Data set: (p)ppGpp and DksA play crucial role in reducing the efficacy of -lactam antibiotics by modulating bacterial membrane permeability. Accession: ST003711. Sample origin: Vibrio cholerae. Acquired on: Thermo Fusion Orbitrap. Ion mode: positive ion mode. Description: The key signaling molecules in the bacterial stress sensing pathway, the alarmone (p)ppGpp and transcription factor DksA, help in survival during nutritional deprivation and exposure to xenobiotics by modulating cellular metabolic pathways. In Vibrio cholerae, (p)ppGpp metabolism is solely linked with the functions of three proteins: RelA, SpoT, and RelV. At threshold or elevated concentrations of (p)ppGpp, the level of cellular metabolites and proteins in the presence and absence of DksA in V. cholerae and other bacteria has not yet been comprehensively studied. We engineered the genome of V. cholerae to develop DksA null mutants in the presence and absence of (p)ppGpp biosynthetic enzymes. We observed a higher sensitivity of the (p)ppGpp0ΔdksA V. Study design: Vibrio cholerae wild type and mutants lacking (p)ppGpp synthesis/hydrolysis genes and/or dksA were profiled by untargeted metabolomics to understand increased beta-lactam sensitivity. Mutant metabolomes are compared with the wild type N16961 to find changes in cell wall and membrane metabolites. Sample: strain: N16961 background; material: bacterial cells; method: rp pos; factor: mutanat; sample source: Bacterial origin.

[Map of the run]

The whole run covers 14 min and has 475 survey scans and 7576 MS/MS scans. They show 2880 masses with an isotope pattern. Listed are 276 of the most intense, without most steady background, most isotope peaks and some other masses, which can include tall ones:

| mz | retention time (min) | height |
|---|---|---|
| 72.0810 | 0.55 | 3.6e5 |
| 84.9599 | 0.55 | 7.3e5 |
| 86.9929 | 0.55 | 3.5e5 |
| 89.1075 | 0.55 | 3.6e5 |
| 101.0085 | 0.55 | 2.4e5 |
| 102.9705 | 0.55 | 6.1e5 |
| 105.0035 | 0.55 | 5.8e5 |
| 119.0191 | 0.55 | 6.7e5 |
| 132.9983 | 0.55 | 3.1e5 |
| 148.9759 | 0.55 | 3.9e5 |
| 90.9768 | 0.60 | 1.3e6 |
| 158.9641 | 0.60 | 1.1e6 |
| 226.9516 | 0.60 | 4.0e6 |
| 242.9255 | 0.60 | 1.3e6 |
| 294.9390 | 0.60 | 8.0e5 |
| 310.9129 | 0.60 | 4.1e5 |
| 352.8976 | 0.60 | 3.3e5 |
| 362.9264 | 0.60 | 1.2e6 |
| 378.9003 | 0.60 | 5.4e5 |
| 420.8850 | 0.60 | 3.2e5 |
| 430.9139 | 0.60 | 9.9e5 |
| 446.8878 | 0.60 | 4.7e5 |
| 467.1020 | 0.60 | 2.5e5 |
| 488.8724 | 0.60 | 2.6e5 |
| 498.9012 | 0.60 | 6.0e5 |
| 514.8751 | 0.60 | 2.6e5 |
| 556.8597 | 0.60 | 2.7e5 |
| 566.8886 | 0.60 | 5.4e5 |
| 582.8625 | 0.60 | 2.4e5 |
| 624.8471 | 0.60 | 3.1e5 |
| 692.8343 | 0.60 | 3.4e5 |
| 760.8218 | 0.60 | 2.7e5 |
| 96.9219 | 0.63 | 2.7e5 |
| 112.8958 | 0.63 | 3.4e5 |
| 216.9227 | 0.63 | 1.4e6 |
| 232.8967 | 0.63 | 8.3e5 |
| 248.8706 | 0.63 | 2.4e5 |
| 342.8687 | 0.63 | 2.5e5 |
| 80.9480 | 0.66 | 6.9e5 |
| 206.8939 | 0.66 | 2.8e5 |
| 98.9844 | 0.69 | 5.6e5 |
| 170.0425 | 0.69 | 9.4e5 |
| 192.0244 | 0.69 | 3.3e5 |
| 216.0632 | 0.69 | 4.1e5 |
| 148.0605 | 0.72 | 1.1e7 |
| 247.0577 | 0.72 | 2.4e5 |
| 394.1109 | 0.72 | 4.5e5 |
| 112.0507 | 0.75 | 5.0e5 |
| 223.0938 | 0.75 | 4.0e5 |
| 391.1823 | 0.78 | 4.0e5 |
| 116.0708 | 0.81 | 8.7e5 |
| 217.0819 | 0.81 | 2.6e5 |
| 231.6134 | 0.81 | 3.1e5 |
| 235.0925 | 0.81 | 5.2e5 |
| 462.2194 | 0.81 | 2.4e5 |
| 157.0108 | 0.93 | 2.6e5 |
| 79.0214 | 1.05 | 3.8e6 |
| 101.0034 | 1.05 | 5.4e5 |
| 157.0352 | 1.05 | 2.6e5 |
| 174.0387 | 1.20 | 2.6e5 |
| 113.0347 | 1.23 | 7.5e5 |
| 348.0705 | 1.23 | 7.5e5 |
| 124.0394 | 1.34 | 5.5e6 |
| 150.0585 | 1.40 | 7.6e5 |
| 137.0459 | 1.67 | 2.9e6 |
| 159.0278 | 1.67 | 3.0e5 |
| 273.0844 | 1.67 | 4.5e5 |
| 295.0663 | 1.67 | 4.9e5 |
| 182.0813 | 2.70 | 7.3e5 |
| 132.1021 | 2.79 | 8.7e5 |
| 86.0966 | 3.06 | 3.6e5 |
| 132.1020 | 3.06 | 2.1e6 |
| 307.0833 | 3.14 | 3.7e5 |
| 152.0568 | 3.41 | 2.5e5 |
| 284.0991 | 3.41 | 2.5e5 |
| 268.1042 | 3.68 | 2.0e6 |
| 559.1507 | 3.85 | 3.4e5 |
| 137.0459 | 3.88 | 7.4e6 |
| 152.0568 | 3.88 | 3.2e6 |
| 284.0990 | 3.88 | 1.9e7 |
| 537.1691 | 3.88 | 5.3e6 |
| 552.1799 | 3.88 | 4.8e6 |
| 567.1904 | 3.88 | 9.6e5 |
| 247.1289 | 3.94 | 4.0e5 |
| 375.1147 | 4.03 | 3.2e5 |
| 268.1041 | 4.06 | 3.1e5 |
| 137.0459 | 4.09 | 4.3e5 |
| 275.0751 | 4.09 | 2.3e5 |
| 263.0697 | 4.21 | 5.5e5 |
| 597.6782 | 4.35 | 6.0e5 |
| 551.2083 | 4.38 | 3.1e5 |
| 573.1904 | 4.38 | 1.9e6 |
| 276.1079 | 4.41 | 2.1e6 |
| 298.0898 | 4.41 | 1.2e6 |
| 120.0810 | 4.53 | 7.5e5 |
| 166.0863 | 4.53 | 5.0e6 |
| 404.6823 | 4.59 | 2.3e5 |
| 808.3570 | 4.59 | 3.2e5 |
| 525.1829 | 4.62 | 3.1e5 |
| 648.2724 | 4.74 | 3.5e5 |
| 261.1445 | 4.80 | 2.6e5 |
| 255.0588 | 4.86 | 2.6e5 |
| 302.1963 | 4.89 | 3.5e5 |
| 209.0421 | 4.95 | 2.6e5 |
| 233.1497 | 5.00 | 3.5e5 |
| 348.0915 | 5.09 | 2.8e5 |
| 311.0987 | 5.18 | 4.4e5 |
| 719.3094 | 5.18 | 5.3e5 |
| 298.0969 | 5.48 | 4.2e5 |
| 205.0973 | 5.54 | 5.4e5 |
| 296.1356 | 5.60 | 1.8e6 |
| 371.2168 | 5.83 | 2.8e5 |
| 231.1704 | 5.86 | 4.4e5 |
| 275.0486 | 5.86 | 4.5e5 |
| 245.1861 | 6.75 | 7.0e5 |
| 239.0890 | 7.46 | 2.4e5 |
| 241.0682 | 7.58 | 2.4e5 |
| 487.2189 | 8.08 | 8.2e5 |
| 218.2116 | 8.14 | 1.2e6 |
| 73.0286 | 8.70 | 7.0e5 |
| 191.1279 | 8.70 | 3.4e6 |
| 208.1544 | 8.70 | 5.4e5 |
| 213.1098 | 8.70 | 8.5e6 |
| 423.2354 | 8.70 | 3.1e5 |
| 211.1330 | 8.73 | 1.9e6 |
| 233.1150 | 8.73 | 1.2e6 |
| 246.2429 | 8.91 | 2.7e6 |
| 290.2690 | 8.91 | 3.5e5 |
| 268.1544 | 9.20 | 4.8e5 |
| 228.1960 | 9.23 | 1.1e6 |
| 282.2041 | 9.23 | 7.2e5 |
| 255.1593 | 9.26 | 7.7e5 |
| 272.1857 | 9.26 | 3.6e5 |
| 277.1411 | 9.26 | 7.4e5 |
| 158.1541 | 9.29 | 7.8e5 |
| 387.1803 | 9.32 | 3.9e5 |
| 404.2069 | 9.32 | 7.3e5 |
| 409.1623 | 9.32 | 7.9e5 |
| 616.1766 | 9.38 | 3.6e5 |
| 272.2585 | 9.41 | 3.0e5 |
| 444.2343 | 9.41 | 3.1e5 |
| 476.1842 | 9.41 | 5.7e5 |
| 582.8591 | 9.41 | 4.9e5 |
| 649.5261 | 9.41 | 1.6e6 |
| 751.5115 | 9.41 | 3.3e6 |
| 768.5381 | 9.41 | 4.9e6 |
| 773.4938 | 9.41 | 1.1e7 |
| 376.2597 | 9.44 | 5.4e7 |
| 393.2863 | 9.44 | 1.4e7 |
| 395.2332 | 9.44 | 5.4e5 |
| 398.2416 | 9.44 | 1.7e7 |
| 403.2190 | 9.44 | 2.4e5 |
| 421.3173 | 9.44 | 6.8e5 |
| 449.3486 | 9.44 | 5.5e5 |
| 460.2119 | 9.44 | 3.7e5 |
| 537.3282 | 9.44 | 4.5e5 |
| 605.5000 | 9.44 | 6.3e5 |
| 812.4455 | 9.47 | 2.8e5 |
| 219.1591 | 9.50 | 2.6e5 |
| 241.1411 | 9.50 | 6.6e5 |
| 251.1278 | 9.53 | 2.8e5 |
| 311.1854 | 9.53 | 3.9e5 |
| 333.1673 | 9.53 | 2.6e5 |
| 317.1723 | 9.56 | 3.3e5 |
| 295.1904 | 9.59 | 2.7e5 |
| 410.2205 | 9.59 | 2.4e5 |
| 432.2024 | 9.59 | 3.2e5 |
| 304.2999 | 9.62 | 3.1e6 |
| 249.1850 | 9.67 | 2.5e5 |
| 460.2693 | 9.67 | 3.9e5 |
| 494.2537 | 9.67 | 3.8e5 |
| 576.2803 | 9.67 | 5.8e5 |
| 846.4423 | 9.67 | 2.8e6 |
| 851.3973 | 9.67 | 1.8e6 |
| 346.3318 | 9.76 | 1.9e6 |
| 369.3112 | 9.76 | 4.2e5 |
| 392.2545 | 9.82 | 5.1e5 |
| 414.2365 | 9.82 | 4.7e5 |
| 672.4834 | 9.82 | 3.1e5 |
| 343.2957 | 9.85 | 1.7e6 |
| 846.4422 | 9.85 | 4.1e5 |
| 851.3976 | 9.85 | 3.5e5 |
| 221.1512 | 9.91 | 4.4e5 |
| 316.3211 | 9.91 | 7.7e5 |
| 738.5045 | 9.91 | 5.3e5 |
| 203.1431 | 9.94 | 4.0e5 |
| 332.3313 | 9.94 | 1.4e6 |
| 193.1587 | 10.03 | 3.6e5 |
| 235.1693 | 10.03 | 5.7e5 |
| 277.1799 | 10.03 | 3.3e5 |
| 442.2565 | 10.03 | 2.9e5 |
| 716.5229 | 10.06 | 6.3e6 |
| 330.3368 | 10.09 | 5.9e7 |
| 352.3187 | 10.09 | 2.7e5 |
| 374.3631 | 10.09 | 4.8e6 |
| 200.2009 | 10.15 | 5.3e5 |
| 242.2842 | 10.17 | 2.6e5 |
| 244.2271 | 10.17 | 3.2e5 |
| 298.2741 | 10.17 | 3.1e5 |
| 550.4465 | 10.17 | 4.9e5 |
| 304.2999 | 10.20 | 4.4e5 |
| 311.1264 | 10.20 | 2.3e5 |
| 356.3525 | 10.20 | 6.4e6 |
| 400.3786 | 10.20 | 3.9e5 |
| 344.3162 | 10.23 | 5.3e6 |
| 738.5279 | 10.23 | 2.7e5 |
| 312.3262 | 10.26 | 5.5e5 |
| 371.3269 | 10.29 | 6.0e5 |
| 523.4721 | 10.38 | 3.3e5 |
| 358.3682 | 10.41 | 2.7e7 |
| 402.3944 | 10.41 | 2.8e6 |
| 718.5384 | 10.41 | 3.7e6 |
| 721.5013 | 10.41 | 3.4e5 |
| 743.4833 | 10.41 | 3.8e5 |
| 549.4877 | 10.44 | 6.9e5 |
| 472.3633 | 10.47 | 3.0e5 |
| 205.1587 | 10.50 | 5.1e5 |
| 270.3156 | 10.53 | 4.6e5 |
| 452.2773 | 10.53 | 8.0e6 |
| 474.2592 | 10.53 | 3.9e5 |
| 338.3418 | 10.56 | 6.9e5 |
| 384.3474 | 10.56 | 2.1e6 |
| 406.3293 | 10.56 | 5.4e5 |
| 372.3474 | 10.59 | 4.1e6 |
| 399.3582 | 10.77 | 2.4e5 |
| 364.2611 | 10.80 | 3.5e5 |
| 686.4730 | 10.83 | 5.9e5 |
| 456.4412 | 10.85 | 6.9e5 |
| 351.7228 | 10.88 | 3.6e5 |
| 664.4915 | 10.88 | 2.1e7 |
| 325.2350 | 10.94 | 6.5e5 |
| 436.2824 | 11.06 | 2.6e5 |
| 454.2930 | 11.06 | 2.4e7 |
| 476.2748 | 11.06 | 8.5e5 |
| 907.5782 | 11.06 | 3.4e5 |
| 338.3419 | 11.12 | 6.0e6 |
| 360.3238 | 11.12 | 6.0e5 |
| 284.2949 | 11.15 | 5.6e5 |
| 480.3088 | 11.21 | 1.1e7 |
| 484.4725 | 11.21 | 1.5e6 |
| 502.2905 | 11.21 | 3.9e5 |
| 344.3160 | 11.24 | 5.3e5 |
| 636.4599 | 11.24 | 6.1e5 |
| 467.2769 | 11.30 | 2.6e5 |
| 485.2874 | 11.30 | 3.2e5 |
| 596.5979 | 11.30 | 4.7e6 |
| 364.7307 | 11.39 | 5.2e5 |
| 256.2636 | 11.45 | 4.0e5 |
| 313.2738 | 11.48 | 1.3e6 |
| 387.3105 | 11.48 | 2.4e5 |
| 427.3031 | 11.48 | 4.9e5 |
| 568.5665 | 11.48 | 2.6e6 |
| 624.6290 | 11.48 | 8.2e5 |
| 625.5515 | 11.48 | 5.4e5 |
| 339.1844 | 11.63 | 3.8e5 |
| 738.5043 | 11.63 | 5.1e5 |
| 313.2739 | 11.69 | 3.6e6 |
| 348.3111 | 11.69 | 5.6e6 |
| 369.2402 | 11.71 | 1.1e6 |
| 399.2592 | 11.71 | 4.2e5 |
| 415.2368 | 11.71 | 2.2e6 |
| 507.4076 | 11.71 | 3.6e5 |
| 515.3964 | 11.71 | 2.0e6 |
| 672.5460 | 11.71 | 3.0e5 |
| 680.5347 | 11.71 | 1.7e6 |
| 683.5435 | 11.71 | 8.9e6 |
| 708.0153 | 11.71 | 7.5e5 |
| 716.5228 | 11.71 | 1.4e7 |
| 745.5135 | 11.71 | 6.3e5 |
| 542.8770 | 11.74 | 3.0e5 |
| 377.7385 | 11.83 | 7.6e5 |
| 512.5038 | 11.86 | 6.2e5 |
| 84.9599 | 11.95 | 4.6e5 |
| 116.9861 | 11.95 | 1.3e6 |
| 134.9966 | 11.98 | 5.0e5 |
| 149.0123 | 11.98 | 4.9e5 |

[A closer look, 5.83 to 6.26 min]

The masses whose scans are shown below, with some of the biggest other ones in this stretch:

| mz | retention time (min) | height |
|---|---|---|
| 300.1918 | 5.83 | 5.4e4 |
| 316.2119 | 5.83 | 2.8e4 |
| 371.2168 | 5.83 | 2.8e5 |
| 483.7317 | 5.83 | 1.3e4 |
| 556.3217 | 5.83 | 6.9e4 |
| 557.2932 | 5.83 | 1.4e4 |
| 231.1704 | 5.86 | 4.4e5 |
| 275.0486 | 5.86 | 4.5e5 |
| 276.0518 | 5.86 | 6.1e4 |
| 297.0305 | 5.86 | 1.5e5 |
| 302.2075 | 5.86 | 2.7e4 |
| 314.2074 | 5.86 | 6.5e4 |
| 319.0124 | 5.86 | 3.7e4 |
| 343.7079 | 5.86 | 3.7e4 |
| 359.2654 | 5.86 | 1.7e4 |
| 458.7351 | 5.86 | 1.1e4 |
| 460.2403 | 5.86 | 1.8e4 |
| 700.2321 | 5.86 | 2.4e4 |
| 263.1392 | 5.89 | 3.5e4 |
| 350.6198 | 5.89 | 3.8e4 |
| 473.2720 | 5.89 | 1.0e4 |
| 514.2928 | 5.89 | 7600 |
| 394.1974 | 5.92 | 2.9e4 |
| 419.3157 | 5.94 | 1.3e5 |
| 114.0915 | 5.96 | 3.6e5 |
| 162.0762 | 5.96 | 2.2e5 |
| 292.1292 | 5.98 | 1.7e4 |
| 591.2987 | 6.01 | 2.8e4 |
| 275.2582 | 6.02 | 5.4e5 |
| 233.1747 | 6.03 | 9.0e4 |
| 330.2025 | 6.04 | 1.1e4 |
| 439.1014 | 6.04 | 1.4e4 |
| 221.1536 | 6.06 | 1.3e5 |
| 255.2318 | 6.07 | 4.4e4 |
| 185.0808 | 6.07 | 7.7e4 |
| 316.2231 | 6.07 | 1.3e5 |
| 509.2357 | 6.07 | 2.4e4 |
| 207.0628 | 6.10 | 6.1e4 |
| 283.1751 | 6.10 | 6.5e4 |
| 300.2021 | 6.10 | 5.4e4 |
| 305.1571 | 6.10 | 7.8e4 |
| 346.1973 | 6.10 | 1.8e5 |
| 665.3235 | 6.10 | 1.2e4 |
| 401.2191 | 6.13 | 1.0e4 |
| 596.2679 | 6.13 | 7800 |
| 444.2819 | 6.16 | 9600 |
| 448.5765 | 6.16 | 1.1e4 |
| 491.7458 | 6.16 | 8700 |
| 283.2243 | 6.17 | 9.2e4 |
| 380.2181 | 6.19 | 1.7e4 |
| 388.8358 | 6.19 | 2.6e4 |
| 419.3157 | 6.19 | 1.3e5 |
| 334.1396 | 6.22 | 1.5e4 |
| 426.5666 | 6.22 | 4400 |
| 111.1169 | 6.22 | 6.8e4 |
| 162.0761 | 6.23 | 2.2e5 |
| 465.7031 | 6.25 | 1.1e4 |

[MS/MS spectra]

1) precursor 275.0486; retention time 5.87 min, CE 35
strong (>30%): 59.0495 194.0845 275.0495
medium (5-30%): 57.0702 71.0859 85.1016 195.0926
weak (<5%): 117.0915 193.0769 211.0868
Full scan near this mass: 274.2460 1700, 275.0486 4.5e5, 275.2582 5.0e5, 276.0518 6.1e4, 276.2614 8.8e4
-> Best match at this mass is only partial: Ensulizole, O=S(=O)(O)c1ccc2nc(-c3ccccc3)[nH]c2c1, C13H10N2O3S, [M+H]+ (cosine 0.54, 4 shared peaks). Candidate ion formulas, none certain: C13H11N2O3S+, score 0.95. The first would be C13H10N2O3S as [M+H]+. Under C13H11N2O3S+: fragments: 211.0868 C13H11N2O+, 195.0926 C13H11N2+, 193.0769 C13H9N2+. The spectrum may be mixed.

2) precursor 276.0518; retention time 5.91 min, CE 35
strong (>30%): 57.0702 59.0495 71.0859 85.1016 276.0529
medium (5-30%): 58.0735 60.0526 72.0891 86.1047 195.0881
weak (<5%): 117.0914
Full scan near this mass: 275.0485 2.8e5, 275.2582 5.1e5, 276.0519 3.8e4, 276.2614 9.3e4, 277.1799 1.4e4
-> Low-mass fragments fit 71.0859 C5H11+, 59.0495 C3H7O+, 57.0702 C4H9+. The spectrum may be mixed.

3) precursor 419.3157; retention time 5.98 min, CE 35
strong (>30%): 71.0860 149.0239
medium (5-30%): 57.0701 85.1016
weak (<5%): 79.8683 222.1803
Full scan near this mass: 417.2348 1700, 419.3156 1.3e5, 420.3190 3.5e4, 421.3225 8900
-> Formula C26H42O4 ([M+H]+), rings plus double bonds: 6. No structure assigned.
Peak formulas, by exact mass: m/z 149.0239 C8H5O3+; m/z 85.1016 C6H13+; m/z 71.0860 C5H11+; m/z 57.0701 C4H9+

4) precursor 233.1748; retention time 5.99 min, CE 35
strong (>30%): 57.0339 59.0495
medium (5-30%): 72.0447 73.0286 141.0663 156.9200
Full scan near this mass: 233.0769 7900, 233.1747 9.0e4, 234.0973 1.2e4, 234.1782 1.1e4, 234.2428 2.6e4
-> Ion formula C12H25O4+; adduct and structure open.
Peak formulas, by exact mass: m/z 73.0286 C3H5O2+ (C9H20O2 lost); m/z 59.0495 C3H7O+ (C9H18O3 lost); m/z 57.0339 C3H5O+ (C9H20O3 lost)
Candidates, with the chance of each: C=CCOCC(C)OCC(C)OCC(C)O as [M+H]+ (0.05); Tetrapropylene glycol, CC(O)COC(C)COC(C)COC(C)CO as [M+H-H2O]+ (0.05); other (0.90)

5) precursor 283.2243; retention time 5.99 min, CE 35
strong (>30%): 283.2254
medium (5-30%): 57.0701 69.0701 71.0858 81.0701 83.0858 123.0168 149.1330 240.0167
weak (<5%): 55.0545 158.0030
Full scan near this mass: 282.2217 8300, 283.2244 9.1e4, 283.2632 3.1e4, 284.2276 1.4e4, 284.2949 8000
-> C15H32NaO3+; most likely C15H32O3 as [M+Na]+. No structure assigned. Class: Organooxygen compounds. This ion alone may not settle the call.
Peak formulas, by exact mass: m/z 283.2254 C15H32NaO3+ (precursor); m/z 149.1330 C11H17+; m/z 83.0858 C6H11+; m/z 81.0701 C6H9+; m/z 71.0858 C5H11+; m/z 69.0701 C5H9+; m/z 57.0701 C4H9+; m/z 55.0545 C4H7+

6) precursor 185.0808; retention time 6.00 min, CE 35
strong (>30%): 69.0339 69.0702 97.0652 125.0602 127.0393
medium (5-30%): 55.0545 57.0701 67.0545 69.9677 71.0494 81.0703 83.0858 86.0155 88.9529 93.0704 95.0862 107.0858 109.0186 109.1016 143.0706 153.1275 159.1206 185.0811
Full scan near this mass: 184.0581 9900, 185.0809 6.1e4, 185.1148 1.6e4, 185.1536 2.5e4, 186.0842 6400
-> Ion formula C9H13O4+; adduct and structure open.
Peak formulas, by exact mass: m/z 185.0811 C9H13O4+ (precursor); m/z 143.0706 C7H11O3+ (C2H2O lost); m/z 127.0393 C6H7O3+ (C3H6O lost); m/z 125.0602 C7H9O2+ (C2H4O2 lost); m/z 107.0858 C8H11+ (CH2O4 lost); m/z 97.0652 C6H9O+ (C3H4O3 lost); m/z 95.0862 C7H11+ (C2H2O4 lost); m/z 93.0704 C7H9+ (C2H4O4 lost); m/z 83.0858 C6H11+ (C3H2O4 lost); m/z 81.0703 C6H9+ (C3H4O4 lost); m/z 71.0494 C4H7O+ (C5H6O3 lost); m/z 69.0702 C5H9+ (C4H4O4 lost); m/z 69.0339 C4H5O+ (C5H8O3 lost); m/z 67.0545 C5H7+ (C4H6O4 lost); m/z 57.0701 C4H9+ (C5H4O4 lost); m/z 55.0545 C4H7+ (C5H6O4 lost)

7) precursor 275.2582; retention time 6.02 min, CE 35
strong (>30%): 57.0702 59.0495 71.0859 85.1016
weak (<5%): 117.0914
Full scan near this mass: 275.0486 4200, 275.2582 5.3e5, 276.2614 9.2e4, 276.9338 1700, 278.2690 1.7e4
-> C16H35O3+; most likely C16H34O3 as [M+H]+. No structure assigned.
Peak formulas, by exact mass: m/z 117.0914 C6H13O2+ (C10H22O lost); m/z 85.1016 C6H13+ (C10H22O3 lost); m/z 71.0859 C5H11+; m/z 59.0495 C3H7O+; m/z 57.0702 C4H9+
Candidates for C16H34O3 [M+H]+, with the chance of each: 1-(1-decoxypropan-2-yloxy)propan-2-ol, CCCCCCCCCCOCC(C)OCC(C)O (0.11); CC(C)CCCC(C)CCOCC(C)OCC(C)O (in silico) (0.08); other (0.81)

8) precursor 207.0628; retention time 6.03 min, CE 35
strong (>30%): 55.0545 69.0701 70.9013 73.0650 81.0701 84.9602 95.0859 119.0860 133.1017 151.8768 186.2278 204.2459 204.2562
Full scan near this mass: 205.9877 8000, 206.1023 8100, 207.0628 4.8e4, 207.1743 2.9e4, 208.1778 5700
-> Ion formula C9H12NaO4+; adduct and structure open. This ion alone may not settle the call.
Peak formulas, by exact mass: m/z 95.0859 C7H11+ (C2HNaO4 lost); m/z 81.0701 C6H9+ (C3H3NaO4 lost); m/z 73.0650 C4H9O+ (C5H3NaO3 lost); m/z 69.0701 C5H9+ (C4H3NaO4 lost); m/z 55.0545 C4H7+ (C5H5NaO4 lost)

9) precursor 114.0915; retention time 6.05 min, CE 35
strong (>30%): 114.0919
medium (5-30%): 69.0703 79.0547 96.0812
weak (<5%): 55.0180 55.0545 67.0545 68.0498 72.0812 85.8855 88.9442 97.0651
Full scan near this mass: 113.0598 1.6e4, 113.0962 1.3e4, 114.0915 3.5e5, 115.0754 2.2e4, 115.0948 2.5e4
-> Ion formula C6H12NO+; adduct and structure open.
Peak formulas, by exact mass: m/z 114.0919 C6H12NO+ (precursor); m/z 97.0651 C6H9O+ (NH3 lost); m/z 96.0812 C6H10N+ (H2O lost); m/z 79.0547 C6H7+ (H2O + NH3 lost); m/z 72.0812 C4H10N+ (C2H2O lost); m/z 69.0703 C5H9+ (CH3NO lost); m/z 68.0498 C4H6N+ (C2H6O lost); m/z 67.0545 C5H7+ (CH5NO lost); m/z 55.0545 C4H7+ (C2H5NO lost); m/z 55.0180 C3H3O+ (C3H9N lost)

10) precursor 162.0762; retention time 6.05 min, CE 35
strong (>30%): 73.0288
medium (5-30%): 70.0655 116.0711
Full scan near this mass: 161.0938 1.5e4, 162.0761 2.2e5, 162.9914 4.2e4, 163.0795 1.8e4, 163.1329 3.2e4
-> Ion formula C6H12NO4+; adduct and structure open.
Peak formulas, by exact mass: m/z 116.0711 C5H10NO2+ (CH2O2 lost); m/z 73.0288 C3H5O2+ (C3H7NO2 lost); m/z 70.0655 C4H8N+ (C2H4O4 lost)

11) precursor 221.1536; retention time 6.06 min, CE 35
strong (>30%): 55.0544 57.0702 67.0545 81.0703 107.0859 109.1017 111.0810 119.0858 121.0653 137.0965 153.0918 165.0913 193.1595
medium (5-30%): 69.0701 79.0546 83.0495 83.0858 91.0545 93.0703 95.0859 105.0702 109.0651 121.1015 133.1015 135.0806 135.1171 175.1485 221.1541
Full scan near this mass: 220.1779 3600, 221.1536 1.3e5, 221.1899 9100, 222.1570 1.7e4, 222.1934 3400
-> Ion formula C14H21O2+; adduct and structure open.
Peak formulas, by exact mass: m/z 221.1541 C14H21O2+ (precursor); m/z 193.1595 C13H21O+ (CO lost); m/z 175.1485 C13H19+ (CH2O2 lost); m/z 165.0913 C10H13O2+ (C4H8 lost); m/z 153.0918 C9H13O2+ (C5H8 lost); m/z 137.0965 C9H13O+ (C5H8O lost); m/z 135.1171 C10H15+ (C4H6O2 lost); m/z 135.0806 C9H11O+ (C5H10O lost); m/z 133.1015 C10H13+ (C4H8O2 lost); m/z 121.1015 C9H13+ (C5H8O2 lost); m/z 121.0653 C8H9O+ (C6H12O lost); m/z 119.0858 C9H11+ (C5H10O2 lost); m/z 111.0810 C7H11O+ (C7H10O lost); m/z 109.1017 C8H13+ (C6H8O2 lost); m/z 109.0651 C7H9O+ (C7H12O lost); m/z 107.0859 C8H11+ (C6H10O2 lost); m/z 105.0702 C8H9+ (C6H12O2 lost); m/z 95.0859 C7H11+ (C7H10O2 lost); m/z 93.0703 C7H9+ (C7H12O2 lost); m/z 91.0545 C7H7+ (C7H14O2 lost); m/z 83.0858 C6H11+ (C8H10O2 lost); m/z 83.0495 C5H7O+ (C9H14O lost); m/z 81.0703 C6H9+ (C8H12O2 lost); m/z 79.0546 C6H7+ (C8H14O2 lost); m/z 69.0701 C5H9+ (C9H12O2 lost); m/z 67.0545 C5H7+ (C9H14O2 lost); m/z 57.0702 C4H9+ (C10H12O2 lost); m/z 55.0544 C4H7+ (C10H14O2 lost)

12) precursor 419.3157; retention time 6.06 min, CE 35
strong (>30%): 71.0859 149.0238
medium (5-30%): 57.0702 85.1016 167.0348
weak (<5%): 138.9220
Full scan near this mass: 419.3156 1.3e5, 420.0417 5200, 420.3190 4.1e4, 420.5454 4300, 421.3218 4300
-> Level 4: C26H42O4 | [M+H]+.
Peak formulas, by exact mass: m/z 167.0348 C8H7O4+; m/z 149.0238 C8H5O3+; m/z 85.1016 C6H13+; m/z 71.0859 C5H11+; m/z 57.0702 C4H9+

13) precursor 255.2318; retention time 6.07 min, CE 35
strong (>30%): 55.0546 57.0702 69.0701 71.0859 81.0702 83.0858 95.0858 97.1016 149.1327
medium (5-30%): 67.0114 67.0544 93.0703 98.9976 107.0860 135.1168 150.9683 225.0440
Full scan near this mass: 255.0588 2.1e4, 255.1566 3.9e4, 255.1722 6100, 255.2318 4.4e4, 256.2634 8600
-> Ion formula C16H31O2+; adduct and structure open.
Peak formulas, by exact mass: m/z 135.1168 C10H15+; m/z 107.0860 C8H11+; m/z 97.1016 C7H13+ (C9H18O2 lost); m/z 95.0858 C7H11+ (C9H20O2 lost); m/z 93.0703 C7H9+; m/z 83.0858 C6H11+ (C10H20O2 lost); m/z 81.0702 C6H9+ (C10H22O2 lost); m/z 71.0859 C5H11+ (C11H20O2 lost); m/z 69.0701 C5H9+ (C11H22O2 lost); m/z 67.0544 C5H7+ (C11H24O2 lost); m/z 57.0702 C4H9+ (C12H22O2 lost); m/z 55.0546 C4H7+

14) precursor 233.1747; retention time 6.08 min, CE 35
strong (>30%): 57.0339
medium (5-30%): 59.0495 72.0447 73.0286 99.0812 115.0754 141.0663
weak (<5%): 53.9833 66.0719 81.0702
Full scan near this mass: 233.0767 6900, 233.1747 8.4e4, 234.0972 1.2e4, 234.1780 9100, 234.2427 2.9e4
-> Ion formula C12H25O4+; adduct and structure open.
Peak formulas, by exact mass: m/z 115.0754 C6H11O2+ (C6H14O2 lost); m/z 99.0812 C6H11O+ (C6H14O3 lost); m/z 81.0702 C6H9+; m/z 73.0286 C3H5O2+ (C9H20O2 lost); m/z 59.0495 C3H7O+ (C9H18O3 lost); m/z 57.0339 C3H5O+ (C9H20O3 lost)
Candidates, with the chance of each: C=CCOCC(C)OCC(C)OCC(C)O as [M+H]+ (0.05); Tetrapropylene glycol, CC(O)COC(C)COC(C)COC(C)CO as [M+H-H2O]+ (0.05); other (0.90)

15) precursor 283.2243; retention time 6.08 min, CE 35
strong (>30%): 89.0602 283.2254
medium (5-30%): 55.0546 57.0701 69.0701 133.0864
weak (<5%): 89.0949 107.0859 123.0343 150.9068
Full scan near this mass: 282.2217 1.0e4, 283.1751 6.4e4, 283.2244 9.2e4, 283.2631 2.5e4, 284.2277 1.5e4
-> C15H32NaO3+; most likely C15H32O3 as [M+Na]+. No structure assigned. Class: Organooxygen compounds. This ion alone may not settle the call.
Peak formulas, by exact mass: m/z 283.2254 C15H32NaO3+ (precursor); m/z 107.0859 C8H11+; m/z 69.0701 C5H9+; m/z 57.0701 C4H9+; m/z 55.0546 C4H7+

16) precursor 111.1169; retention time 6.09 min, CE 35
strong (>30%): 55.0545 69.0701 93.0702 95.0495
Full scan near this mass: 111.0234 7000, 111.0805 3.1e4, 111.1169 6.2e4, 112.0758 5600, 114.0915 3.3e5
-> Ion formula C8H15+; adduct and structure open.
Peak formulas, by exact mass: m/z 69.0701 C5H9+ (C3H6 lost); m/z 55.0545 C4H7+ (C4H8 lost)

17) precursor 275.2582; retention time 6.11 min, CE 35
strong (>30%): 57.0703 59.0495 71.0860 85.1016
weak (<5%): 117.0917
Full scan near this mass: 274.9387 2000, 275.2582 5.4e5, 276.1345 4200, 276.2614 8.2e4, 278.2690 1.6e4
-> C16H35O3+; most likely C16H34O3 as [M+H]+. No structure assigned.
Peak formulas, by exact mass: m/z 117.0917 C6H13O2+ (C10H22O lost); m/z 85.1016 C6H13+ (C10H22O3 lost); m/z 71.0860 C5H11+; m/z 59.0495 C3H7O+; m/z 57.0703 C4H9+
Candidates for C16H34O3 [M+H]+, with the chance of each: 1-(1-decoxypropan-2-yloxy)propan-2-ol, CCCCCCCCCCOCC(C)OCC(C)O (0.11); CC(C)CCCC(C)CCOCC(C)OCC(C)O (in silico) (0.08); other (0.81)

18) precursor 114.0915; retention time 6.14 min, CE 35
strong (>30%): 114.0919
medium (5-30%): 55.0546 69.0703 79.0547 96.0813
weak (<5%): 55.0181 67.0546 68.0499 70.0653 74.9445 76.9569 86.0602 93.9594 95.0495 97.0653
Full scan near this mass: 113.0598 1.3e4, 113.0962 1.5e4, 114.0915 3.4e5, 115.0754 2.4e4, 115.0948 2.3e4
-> Ion formula C6H12NO+; adduct and structure open.
Peak formulas, by exact mass: m/z 114.0919 C6H12NO+ (precursor); m/z 97.0653 C6H9O+ (NH3 lost); m/z 96.0813 C6H10N+ (H2O lost); m/z 86.0602 C4H8NO+ (C2H4 lost); m/z 79.0547 C6H7+ (H2O + NH3 lost); m/z 70.0653 C4H8N+ (C2H4O lost); m/z 69.0703 C5H9+ (CH3NO lost); m/z 68.0499 C4H6N+ (C2H6O lost); m/z 67.0546 C5H7+ (CH5NO lost); m/z 55.0546 C4H7+ (C2H5NO lost); m/z 55.0181 C3H3O+ (C3H9N lost)

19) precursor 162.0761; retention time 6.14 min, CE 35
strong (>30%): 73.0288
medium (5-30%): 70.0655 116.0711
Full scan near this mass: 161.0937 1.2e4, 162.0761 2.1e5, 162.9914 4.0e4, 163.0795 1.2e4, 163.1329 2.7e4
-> Ion formula C6H12NO4+; adduct and structure open.
Peak formulas, by exact mass: m/z 116.0711 C5H10NO2+ (CH2O2 lost); m/z 73.0288 C3H5O2+ (C3H7NO2 lost); m/z 70.0655 C4H8N+ (C2H4O4 lost)

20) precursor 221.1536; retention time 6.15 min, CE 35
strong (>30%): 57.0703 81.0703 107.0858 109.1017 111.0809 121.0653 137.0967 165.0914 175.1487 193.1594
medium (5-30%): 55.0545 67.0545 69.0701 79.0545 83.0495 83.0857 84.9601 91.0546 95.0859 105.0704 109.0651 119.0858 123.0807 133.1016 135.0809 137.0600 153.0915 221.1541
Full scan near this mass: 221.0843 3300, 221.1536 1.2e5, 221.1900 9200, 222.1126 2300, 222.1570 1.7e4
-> Ion formula C14H21O2+; adduct and structure open.
Peak formulas, by exact mass: m/z 221.1541 C14H21O2+ (precursor); m/z 193.1594 C13H21O+ (CO lost); m/z 175.1487 C13H19+ (CH2O2 lost); m/z 165.0914 C10H13O2+ (C4H8 lost); m/z 153.0915 C9H13O2+ (C5H8 lost); m/z 137.0967 C9H13O+ (C5H8O lost); m/z 137.0600 C8H9O2+ (C6H12 lost); m/z 135.0809 C9H11O+ (C5H10O lost); m/z 133.1016 C10H13+ (C4H8O2 lost); m/z 123.0807 C8H11O+ (C6H10O lost); m/z 121.0653 C8H9O+ (C6H12O lost); m/z 119.0858 C9H11+ (C5H10O2 lost); m/z 111.0809 C7H11O+ (C7H10O lost); m/z 109.1017 C8H13+ (C6H8O2 lost); m/z 109.0651 C7H9O+ (C7H12O lost); m/z 107.0858 C8H11+ (C6H10O2 lost); m/z 105.0704 C8H9+ (C6H12O2 lost); m/z 95.0859 C7H11+ (C7H10O2 lost); m/z 91.0546 C7H7+ (C7H14O2 lost); m/z 83.0857 C6H11+ (C8H10O2 lost); m/z 83.0495 C5H7O+ (C9H14O lost); m/z 81.0703 C6H9+ (C8H12O2 lost); m/z 79.0545 C6H7+ (C8H14O2 lost); m/z 69.0701 C5H9+ (C9H12O2 lost); m/z 67.0545 C5H7+ (C9H14O2 lost); m/z 57.0703 C4H9+ (C10H12O2 lost); m/z 55.0545 C4H7+ (C10H14O2 lost)

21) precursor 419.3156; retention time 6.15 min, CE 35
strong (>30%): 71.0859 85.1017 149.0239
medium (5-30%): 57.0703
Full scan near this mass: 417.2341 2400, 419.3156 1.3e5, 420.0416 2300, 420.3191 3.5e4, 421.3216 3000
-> Formula C26H42O4 ([M+H]+), rings plus double bonds: 6. No structure assigned.
Peak formulas, by exact mass: m/z 149.0239 C8H5O3+; m/z 85.1017 C6H13+; m/z 71.0859 C5H11+; m/z 57.0703 C4H9+

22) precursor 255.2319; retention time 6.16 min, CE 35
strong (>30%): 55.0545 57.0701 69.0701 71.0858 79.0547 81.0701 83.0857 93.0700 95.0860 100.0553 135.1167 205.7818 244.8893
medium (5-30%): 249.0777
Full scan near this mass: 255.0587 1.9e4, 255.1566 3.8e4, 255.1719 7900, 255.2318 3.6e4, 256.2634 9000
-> Ion formula C16H31O2+; adduct and structure open. Class: Fatty Acyls.
Peak formulas, by exact mass: m/z 135.1167 C10H15+; m/z 95.0860 C7H11+ (C9H20O2 lost); m/z 93.0700 C7H9+; m/z 83.0857 C6H11+ (C10H20O2 lost); m/z 81.0701 C6H9+ (C10H22O2 lost); m/z 79.0547 C6H7+; m/z 71.0858 C5H11+ (C11H20O2 lost); m/z 69.0701 C5H9+ (C11H22O2 lost); m/z 57.0701 C4H9+ (C12H22O2 lost); m/z 55.0545 C4H7+

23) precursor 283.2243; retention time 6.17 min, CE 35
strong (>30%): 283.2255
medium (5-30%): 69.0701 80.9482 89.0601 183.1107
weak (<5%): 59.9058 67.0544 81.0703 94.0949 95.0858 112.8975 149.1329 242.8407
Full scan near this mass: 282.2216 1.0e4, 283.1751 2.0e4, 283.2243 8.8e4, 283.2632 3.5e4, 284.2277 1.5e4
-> C15H32NaO3+; most likely C15H32O3 as [M+Na]+. No structure assigned. Class: Organooxygen compounds. This ion alone may not settle the call.
Peak formulas, by exact mass: m/z 283.2255 C15H32NaO3+ (precursor); m/z 149.1329 C11H17+; m/z 95.0858 C7H11+; m/z 81.0703 C6H9+; m/z 69.0701 C5H9+; m/z 67.0544 C5H7+

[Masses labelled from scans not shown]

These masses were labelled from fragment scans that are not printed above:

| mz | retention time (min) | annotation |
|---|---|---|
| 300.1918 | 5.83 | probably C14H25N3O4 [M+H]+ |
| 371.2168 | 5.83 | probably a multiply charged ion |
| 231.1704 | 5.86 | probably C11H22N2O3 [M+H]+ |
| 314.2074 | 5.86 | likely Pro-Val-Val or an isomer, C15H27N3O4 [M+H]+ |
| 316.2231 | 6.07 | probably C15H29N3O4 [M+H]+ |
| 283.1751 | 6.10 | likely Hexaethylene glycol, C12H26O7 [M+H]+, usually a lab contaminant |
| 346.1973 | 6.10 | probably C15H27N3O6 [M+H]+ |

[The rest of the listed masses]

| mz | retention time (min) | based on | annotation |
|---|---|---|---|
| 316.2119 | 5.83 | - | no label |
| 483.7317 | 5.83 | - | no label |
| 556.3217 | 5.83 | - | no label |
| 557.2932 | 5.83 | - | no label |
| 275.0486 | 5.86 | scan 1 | no label |
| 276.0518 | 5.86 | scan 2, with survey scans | probably an isotope peak of 275.0486 |
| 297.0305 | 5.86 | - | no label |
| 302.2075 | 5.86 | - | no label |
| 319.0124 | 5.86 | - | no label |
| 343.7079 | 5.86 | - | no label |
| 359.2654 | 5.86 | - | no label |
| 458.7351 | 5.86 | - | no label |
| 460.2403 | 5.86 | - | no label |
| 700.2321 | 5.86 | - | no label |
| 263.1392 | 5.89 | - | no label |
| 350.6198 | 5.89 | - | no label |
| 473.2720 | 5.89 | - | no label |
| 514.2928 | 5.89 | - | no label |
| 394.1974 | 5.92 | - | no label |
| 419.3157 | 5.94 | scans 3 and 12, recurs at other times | probably C26H42O4 [M+H]+ (perhaps background, or a peak's tail) |
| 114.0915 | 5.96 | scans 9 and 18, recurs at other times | C6H12NO+ (perhaps background, or a peak's tail) |
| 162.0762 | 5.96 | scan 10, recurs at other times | C6H12NO4+ (perhaps background, or a peak's tail) |
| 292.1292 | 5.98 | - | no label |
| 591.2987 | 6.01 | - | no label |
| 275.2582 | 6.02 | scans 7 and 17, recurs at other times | probably C16H34O3 [M+H]+ (perhaps background, or a peak's tail) |
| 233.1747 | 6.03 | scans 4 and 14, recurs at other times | C12H25O4+ (perhaps background, or a peak's tail) |
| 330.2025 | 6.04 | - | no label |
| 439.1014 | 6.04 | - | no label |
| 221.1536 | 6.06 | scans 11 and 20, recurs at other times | C14H21O2+ (perhaps background, or a peak's tail) |
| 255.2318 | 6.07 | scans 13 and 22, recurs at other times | C16H31O2+ (perhaps background, or a peak's tail) |
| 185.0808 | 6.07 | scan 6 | C9H13O4+ |
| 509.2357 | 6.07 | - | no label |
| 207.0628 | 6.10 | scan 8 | probably C9H12NaO4+ |
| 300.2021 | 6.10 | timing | probably [M+NH4]+ of the molecule that gives 283.1751 (likely Hexaethylene glycol), usually a lab contaminant |
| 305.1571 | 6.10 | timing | probably [M+Na]+ of the molecule that gives 283.1751 (likely Hexaethylene glycol), usually a lab contaminant |
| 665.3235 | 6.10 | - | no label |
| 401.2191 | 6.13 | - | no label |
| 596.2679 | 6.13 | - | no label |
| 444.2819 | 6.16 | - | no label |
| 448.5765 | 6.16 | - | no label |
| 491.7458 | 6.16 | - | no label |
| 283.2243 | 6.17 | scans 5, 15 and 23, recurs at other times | probably C15H32O3 [M+Na]+ (perhaps background, or a peak's tail) |
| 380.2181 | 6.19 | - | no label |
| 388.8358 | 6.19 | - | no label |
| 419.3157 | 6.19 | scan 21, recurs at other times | probably C26H42O4 [M+H]+ (perhaps background, or a peak's tail) |
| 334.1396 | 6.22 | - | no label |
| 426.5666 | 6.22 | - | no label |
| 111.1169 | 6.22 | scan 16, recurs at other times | C8H15+ (perhaps background, or a peak's tail) |
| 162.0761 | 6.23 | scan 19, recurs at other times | C6H12NO4+ (perhaps background, or a peak's tail) |
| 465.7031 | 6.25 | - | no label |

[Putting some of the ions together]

- At 6.10 min, 3 masses probably come from one molecule, likely Hexaethylene glycol (C12H26O7), usually a lab contaminant: 283.1751 [M+H]+, 305.1571 [M+Na]+ and 300.2021 [M+NH4]+.